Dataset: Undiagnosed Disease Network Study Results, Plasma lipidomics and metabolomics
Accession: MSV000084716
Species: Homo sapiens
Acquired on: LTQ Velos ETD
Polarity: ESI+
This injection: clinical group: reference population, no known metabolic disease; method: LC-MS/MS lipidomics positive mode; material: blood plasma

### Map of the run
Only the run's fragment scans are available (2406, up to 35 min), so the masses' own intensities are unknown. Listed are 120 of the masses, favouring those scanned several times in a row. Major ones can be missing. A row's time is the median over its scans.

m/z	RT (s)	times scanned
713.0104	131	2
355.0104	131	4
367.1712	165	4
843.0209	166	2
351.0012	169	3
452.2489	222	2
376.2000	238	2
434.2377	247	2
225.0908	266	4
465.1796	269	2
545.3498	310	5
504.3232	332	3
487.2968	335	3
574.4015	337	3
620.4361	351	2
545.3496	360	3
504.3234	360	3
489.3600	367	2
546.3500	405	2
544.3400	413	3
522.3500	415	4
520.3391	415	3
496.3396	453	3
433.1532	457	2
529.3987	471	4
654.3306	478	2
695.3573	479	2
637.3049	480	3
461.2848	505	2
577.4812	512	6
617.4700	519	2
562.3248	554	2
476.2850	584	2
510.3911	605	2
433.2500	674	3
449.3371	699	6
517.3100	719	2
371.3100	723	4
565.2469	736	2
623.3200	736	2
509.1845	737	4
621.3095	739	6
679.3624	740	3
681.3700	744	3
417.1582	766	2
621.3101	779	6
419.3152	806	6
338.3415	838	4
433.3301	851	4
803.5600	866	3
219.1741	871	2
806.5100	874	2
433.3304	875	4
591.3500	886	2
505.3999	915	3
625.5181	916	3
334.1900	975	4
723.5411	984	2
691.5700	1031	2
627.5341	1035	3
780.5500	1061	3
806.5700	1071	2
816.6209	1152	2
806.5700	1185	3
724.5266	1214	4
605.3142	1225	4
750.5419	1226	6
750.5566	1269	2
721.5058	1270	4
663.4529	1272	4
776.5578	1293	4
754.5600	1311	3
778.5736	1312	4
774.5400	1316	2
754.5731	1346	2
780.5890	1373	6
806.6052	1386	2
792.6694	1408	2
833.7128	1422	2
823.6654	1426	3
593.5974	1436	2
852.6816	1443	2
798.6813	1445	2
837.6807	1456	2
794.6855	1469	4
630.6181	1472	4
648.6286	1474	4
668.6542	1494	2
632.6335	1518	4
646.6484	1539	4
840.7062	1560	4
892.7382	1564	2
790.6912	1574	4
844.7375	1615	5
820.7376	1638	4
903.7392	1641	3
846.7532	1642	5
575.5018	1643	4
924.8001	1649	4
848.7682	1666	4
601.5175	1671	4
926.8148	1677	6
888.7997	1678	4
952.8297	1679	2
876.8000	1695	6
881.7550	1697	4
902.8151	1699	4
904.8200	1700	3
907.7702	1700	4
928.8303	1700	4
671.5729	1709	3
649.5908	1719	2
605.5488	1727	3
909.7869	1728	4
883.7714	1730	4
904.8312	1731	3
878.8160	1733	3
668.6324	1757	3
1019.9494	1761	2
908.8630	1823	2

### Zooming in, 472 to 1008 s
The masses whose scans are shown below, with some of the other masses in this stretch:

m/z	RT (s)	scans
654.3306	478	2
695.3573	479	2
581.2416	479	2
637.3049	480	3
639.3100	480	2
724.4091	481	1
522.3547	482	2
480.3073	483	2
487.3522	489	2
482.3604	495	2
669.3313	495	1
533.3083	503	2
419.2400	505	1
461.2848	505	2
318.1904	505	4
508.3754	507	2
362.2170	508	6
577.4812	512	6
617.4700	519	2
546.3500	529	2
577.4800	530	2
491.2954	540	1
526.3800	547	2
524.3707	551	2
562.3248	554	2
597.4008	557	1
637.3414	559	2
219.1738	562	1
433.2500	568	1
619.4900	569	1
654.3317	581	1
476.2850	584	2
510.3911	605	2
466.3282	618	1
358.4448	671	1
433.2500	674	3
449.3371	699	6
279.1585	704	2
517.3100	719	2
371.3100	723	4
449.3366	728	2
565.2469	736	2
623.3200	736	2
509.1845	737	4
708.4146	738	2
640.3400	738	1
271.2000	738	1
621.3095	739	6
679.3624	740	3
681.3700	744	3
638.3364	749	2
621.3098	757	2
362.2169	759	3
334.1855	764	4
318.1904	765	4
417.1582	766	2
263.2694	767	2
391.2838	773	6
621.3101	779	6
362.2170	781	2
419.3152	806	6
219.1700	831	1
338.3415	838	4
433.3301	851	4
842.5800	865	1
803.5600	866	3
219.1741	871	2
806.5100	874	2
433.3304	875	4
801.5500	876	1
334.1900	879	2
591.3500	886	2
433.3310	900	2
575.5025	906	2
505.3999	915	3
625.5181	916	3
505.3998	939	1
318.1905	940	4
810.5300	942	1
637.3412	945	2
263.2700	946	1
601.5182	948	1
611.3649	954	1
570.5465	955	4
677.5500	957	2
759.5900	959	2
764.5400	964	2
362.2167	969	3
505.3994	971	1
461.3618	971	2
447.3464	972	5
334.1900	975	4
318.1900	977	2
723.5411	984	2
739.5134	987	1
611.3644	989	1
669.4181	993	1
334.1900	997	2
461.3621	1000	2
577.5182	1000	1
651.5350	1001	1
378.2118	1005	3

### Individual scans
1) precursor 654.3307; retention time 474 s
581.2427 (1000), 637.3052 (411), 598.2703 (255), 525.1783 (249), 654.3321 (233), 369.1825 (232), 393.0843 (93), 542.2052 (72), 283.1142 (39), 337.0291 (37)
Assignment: Best ion formula, uncertain: C33H54NO8P2+.
Annotated peaks: 369.1825 C19H30O5P+; 525.1783 C25H35O8P2+; 542.2052 C25H38NO8P2+; 581.2427 C29H43O8P2+; 598.2703 C29H46NO8P2+; 637.3052 C33H51O8P2+; 654.3321 C33H54NO8P2+ precursor

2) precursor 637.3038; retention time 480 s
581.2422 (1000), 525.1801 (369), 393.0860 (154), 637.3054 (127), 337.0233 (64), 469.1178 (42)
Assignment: Best ion formula, uncertain: C33H51O8P2+. Another ion of the same compound would help confirm this.
Annotated peaks: 337.0233 C11H15O8P2+; 393.0860 C15H23O8P2+; 469.1178 C21H27O8P2+; 525.1801 C25H35O8P2+; 581.2422 C29H43O8P2+; 637.3054 C33H51O8P2+ precursor

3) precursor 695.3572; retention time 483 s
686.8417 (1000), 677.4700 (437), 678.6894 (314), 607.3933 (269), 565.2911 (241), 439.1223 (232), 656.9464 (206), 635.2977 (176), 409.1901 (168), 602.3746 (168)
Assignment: Best ion formula, uncertain: C35H57N2O8P2+. Another ion of the same compound would help confirm this.

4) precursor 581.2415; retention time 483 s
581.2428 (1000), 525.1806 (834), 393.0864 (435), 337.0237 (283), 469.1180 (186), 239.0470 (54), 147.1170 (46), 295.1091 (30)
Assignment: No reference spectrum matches. Ranked ion formulas (unconfirmed): C29H43O8P2+, score 0.24. Losses from the precursor: C4H8 to 525.1806. Small ions: 147.1170 C11H15+.

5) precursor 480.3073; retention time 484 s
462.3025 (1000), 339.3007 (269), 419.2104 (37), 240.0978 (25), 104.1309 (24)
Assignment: Best ion formula, uncertain: C23H47NO7P+. This scan alone may not settle the call.

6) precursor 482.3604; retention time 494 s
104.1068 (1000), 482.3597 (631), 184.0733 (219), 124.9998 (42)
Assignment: Likely the lipid LPC O-16:0 (C24H52NO6P, [M+H]+).
Annotated peaks: 104.1068 C5H14NO+; 124.9998 C2H6O4P+; 184.0733 C5H15NO4P+; 482.3597 C24H53NO6P+ precursor

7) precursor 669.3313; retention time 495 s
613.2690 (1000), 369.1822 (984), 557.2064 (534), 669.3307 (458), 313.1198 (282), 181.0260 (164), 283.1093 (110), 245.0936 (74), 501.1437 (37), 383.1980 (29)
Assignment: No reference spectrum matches. Ranked ion formulas (unconfirmed): C34H55O9P2+, score 0.19. Losses from the precursor: C4H8 to 613.2690.

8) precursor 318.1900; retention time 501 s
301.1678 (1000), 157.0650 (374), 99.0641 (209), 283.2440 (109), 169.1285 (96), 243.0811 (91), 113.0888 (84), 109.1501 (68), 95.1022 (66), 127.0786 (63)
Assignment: Best ion formula, uncertain: C15H28NO6+. This scan alone may not settle the call.

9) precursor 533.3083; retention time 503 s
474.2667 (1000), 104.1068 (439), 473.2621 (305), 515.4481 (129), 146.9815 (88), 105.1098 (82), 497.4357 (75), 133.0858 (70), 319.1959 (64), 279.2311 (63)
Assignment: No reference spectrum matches. Formula: undetermined. Small ions: 133.0858 C6H13O3+, 104.1068 C5H14NO+.

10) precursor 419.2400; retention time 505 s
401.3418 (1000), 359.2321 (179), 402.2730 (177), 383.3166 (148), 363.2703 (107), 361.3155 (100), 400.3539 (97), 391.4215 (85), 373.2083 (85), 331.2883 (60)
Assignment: Best ion formula, uncertain: C22H36NaO6+. This scan alone may not settle the call.

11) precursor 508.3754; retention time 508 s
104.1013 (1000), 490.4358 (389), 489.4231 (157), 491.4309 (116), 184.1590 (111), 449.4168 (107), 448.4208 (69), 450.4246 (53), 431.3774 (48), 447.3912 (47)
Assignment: Best ion formula, uncertain: C26H55NO6P+.

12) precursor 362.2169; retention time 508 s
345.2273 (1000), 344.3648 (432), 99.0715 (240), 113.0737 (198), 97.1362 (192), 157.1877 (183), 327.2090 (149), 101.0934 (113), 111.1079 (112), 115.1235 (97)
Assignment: The ion is C17H32NO7+. This scan alone may not settle the call.

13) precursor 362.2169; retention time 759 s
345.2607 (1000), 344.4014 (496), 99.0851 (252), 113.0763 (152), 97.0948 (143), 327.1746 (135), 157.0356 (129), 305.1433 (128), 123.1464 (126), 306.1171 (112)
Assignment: The ion is C17H32NO7+. This scan alone may not settle the call.

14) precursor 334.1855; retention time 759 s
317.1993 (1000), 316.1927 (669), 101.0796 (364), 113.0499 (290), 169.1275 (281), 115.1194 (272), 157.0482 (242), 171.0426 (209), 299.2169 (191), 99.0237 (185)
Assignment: The ion is C15H28NO7+. This scan alone may not settle the call.

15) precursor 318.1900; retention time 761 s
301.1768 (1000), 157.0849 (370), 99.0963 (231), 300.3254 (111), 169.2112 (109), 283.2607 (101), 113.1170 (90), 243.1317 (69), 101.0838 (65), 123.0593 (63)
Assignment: The ion is C15H28NO6+. This scan alone may not settle the call. Some main peaks are unassigned, so the spectrum may be mixed.

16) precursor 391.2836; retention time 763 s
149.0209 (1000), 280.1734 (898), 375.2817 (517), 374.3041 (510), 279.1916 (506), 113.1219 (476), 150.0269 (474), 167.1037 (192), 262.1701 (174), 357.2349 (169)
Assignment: Best ion formula, uncertain: C24H39O4+. Some main peaks are unassigned, so the spectrum may be mixed.

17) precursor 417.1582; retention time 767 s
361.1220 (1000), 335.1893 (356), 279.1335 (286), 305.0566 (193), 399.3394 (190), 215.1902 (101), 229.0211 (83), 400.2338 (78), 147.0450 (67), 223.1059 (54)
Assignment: Best ion formula, uncertain: C19H31O6P2+. This scan alone may not settle the call.

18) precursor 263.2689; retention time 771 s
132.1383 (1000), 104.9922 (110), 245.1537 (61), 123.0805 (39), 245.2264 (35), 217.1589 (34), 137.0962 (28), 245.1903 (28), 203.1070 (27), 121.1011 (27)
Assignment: Best ion formula, uncertain: C14H35N2O2+.
Annotated peaks: 132.1383 C7H18NO+

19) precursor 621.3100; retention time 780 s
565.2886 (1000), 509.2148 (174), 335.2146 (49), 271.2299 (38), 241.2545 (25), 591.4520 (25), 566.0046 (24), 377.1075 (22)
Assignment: The ion is C33H51O7P2+. This scan alone may not settle the call.

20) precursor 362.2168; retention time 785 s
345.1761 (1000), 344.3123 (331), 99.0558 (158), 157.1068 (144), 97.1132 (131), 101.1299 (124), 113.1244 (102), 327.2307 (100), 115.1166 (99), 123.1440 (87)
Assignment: The ion is C17H32NO7+. This scan alone may not settle the call.

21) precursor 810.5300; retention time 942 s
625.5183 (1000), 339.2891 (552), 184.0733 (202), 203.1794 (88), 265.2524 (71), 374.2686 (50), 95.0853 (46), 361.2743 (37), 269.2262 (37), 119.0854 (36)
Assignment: phosphatidylserine; PS 38:5; C44H76NO10P; [M+H]+. Only the total of carbons and double bonds is known.
Annotated peaks: 95.0853 C7H11+; 203.1794 C15H23+; 265.2524 C18H33O+; 339.2891 C21H39O3+; 374.2686 C23H36NO3+

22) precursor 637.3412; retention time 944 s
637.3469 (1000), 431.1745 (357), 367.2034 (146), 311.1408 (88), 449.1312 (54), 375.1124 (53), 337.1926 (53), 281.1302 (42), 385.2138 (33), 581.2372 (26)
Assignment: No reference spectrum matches. Ranked ion formulas (unconfirmed): C34H55O7P2+, score 0.61. The first would be C34H54O7P2 as [M+H]+. Under C34H55O7P2+: assigned ions: 431.1745 C20H33O6P2+, 375.1124 C16H25O6P2+, 367.2034 C20H32O4P+, 337.1926 C19H30O3P+, 311.1408 C16H24O4P+, 281.1302 C15H22O3P+.

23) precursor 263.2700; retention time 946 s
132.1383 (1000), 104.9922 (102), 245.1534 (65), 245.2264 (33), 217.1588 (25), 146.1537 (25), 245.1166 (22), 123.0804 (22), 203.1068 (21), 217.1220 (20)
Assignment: Best ion formula, uncertain: C14H35N2O2+.
Annotated peaks: 132.1383 C7H18NO+

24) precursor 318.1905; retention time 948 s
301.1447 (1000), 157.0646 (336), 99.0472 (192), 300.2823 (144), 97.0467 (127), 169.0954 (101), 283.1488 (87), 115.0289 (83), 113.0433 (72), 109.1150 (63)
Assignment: The ion is C15H28NO6+. This scan alone may not settle the call. Some main peaks are unassigned, so the spectrum may be mixed.

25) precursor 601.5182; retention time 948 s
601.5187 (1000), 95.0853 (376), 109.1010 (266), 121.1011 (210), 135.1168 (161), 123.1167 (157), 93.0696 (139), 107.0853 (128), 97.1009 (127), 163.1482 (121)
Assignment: C39H69O4+; most likely C39H70O5 as [M+H-H2O]+. No structure assigned.
Annotated peaks: 93.0696 C7H9+; 95.0853 C7H11+; 97.1009 C7H13+; 107.0853 C8H11+; 109.1010 C8H13+; 121.1011 C9H13+; 123.1167 C9H15+; 135.1168 C10H15+; 163.1482 C12H19+; 601.5187 C39H69O4+ precursor

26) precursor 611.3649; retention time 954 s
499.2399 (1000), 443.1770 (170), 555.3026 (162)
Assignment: Best ion formula, uncertain: C40H52O3P+. Class: Benzene and substituted derivatives.
Annotated peaks: 443.1770 C28H28O3P+; 499.2399 C32H36O3P+; 555.3026 C36H44O3P+
Ranked candidates for C40H51O3P [M+H]+: CC(C)(C)c1ccc(OP(Oc2ccc(-c3ccccc3)cc2)Oc2ccc(C(C)(C)C)cc2C(C)(C)C)c(C(C)(C)C)c1 (in silico), p=0.10; none of these, p=0.90

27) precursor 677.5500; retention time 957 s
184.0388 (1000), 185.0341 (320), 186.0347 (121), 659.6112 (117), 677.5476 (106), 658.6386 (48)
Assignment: Best ion formula, uncertain: C37H76N2O6P+. What was isolated is the M+2 isotope of that ion.

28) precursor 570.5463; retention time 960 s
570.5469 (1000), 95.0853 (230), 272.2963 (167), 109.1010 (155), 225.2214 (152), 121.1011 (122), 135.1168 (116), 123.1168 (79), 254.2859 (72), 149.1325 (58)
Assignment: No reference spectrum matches. Formula: undetermined. Small ions: 149.1325 C11H17+, 135.1168 C10H15+, 123.1168 C9H15+, 121.1011 C9H13+, 109.1010 C8H13+, 95.0853 C7H11+.

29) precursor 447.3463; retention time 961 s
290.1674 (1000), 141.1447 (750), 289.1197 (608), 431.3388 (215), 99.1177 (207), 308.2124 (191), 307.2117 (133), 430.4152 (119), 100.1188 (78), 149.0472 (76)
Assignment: Best ion formula, uncertain: C28H47O4+. This scan alone may not settle the call. Some main peaks are unassigned, so the spectrum may be mixed.

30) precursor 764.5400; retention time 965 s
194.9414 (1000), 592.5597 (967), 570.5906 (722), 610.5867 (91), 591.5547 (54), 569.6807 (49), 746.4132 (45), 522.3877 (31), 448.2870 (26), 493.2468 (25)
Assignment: Best ion formula, uncertain: C40H79NO10P+. This scan alone may not settle the call.

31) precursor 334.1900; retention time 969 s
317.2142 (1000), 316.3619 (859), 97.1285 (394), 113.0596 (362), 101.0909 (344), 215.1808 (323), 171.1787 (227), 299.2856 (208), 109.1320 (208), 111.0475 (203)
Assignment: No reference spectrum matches. Formula: undetermined. Small ions: 113.0596 C6H9O2+.

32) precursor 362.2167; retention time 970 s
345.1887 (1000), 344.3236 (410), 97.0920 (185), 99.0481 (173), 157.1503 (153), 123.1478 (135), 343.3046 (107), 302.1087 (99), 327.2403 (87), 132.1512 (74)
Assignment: The ion is C17H32NO7+. This scan alone may not settle the call.

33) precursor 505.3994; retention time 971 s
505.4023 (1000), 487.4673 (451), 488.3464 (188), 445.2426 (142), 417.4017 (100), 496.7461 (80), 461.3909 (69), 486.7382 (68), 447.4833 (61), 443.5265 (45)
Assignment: Best ion formula, uncertain: C30H53N2O4+. This scan alone may not settle the call.

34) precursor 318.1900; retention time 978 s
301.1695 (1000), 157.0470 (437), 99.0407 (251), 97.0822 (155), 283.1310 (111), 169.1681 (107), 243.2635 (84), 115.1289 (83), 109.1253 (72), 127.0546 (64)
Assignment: The ion is C15H28NO6+. This scan alone may not settle the call. Some main peaks are unassigned, so the spectrum may be mixed.

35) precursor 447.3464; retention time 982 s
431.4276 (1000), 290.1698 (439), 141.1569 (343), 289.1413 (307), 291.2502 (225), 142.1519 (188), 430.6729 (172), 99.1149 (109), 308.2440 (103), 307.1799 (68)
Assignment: Best ion formula, uncertain: C28H47O4+. Some main peaks are unassigned, so the spectrum may be mixed.

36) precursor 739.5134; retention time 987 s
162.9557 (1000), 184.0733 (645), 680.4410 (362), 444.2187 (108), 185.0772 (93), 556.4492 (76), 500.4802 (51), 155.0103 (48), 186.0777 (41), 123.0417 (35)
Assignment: Likely the lipid SM 34:2;O2 (C39H77N2O6P, [M+K]+).
Annotated peaks: 162.9557 C2H5KO4P+; 680.4410 C36H68KNO6P+

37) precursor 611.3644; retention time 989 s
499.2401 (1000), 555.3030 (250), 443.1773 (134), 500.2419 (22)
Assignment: Best ion formula, uncertain: C40H52O3P+. Class: Benzene and substituted derivatives.
Annotated peaks: 443.1773 C28H28O3P+; 499.2401 C32H36O3P+; 555.3030 C36H44O3P+
Ranked candidates for C40H51O3P [M+H]+: CC(C)(C)c1ccc(OP(Oc2ccc(-c3ccccc3)cc2)Oc2ccc(C(C)(C)C)cc2C(C)(C)C)c(C(C)(C)C)c1 (in silico), p=0.10; none of these, p=0.90

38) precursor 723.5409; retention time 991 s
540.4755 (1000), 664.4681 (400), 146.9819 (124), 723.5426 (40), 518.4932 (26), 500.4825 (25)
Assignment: Elutes with scan 36, and the two masses fit one molecule, C39H77N2O6P, as [M+K]+ there and [M+Na]+ here. A weak lead: SM 34:2;O2, C39H77N2O6P, [M+Na]+.
Annotated peaks: 146.9819 C2H5NaO4P+; 664.4681 C36H68NNaO6P+; 723.5426 C39H77N2NaO6P+ precursor

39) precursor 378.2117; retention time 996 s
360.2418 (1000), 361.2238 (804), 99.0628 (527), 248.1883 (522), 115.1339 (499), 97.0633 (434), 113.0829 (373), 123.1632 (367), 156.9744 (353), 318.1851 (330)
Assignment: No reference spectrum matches. Formula: undetermined.

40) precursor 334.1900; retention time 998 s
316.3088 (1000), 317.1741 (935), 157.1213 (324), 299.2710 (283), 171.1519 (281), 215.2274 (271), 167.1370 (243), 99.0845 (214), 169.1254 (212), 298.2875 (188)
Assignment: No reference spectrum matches. Formula: undetermined.

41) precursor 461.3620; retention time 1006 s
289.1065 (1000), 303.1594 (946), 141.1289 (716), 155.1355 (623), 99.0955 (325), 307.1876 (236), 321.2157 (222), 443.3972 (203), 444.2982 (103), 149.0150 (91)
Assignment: Best ion formula, uncertain: C29H49O4+. This scan alone may not settle the call. Some main peaks are unassigned, so the spectrum may be mixed.

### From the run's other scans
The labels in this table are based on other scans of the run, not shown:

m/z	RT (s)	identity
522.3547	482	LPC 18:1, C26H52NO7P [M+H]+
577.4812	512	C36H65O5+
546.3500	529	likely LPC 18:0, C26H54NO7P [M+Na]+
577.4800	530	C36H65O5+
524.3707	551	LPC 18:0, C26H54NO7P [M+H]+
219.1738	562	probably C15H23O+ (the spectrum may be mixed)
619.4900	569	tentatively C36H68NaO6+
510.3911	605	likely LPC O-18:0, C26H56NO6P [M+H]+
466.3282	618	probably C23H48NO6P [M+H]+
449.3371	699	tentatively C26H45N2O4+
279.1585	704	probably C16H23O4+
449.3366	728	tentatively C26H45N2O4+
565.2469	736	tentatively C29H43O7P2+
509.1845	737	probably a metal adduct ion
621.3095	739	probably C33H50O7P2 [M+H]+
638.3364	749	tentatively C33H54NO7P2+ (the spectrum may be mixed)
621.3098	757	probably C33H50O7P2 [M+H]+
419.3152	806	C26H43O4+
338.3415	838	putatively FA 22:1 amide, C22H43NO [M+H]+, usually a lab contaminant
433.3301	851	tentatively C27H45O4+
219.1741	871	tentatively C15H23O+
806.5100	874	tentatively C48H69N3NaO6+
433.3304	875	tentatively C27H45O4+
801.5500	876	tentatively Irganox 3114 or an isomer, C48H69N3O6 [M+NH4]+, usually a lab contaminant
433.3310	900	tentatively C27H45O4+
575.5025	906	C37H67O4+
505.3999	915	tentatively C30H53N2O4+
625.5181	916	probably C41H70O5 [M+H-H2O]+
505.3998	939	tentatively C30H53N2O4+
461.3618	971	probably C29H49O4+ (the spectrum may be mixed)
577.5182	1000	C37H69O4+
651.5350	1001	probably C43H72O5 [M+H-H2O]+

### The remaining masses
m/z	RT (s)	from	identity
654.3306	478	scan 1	tentatively C33H54NO8P2+
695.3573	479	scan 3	tentatively C35H57N2O8P2+
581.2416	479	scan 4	unknown
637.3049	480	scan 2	tentatively C33H51O8P2+
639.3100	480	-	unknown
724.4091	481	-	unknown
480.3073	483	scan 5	tentatively C23H47NO7P+
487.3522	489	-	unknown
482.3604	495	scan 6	likely LPC O-16:0, C24H52NO6P [M+H]+
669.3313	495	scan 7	unknown
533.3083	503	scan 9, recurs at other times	unknown (perhaps background, or a peak's tail)
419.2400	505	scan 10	tentatively C22H36NaO6+
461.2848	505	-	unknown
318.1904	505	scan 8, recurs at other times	tentatively C15H28NO6+ (perhaps background, or a peak's tail)
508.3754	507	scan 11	tentatively C26H55NO6P+
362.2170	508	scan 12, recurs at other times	probably C17H32NO7+ (perhaps background, or a peak's tail)
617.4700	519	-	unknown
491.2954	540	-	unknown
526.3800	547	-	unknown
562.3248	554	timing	probably [M+K]+ of the molecule that gives 524.3707 (LPC 18:0)
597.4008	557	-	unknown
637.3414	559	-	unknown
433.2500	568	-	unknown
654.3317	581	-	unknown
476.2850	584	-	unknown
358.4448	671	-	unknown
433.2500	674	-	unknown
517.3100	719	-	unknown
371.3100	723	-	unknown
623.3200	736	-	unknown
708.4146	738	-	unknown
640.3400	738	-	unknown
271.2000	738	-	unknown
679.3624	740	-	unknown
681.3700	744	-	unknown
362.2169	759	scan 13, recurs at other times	probably C17H32NO7+ (perhaps background, or a peak's tail)
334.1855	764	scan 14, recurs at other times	probably C15H28NO7+ (perhaps background, or a peak's tail)
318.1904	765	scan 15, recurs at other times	probably C15H28NO6+ (the spectrum may be mixed) (perhaps background, or a peak's tail)
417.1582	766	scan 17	tentatively C19H31O6P2+
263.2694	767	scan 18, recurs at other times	tentatively C14H35N2O2+ (perhaps background, or a peak's tail)
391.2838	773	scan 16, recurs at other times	tentatively C24H39O4+ (the spectrum may be mixed) (perhaps background, or a peak's tail)
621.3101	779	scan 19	probably C33H51O7P2+
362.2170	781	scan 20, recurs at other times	probably C17H32NO7+ (perhaps background, or a peak's tail)
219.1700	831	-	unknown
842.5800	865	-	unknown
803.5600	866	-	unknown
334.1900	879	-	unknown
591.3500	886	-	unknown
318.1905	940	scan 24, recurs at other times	probably C15H28NO6+ (the spectrum may be mixed) (perhaps background, or a peak's tail)
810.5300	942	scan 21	PS 38:5, C44H76NO10P [M+H]+
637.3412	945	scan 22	unknown
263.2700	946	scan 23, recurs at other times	tentatively C14H35N2O2+ (perhaps background, or a peak's tail)
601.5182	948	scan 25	probably C39H70O5 [M+H-H2O]+
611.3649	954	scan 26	tentatively C40H52O3P+
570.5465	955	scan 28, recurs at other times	unknown (perhaps background, or a peak's tail)
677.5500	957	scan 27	perhaps an isotope peak of C37H76N2O6P+
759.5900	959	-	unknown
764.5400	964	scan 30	tentatively C40H79NO10P+
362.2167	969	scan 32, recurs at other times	probably C17H32NO7+ (perhaps background, or a peak's tail)
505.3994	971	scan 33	tentatively C30H53N2O4+
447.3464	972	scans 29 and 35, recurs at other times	tentatively C28H47O4+ (the spectrum may be mixed) (perhaps background, or a peak's tail)
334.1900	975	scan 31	unknown
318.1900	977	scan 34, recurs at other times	probably C15H28NO6+ (the spectrum may be mixed) (perhaps background, or a peak's tail)
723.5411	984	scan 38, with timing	probably [M+Na]+ of the molecule that gives 739.5134 (likely SM 34:2;O2)
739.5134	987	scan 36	likely SM 34:2;O2, C39H77N2O6P [M+K]+
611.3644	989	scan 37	tentatively C40H52O3P+
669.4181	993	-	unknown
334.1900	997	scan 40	unknown
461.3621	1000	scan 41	tentatively C29H49O4+ (the spectrum may be mixed)
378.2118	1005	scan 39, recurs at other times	unknown (perhaps background, or a peak's tail)

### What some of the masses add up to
- At 551 s, 2 masses probably come from one molecule, LPC 18:0 (C26H54NO7P): 524.3707 [M+H]+ and 562.3248 [M+K]+.
- At 987 s, 2 masses probably come from one molecule, likely SM 34:2;O2 (C39H77N2O6P): 739.5134 [M+K]+ and 723.5411 [M+Na]+.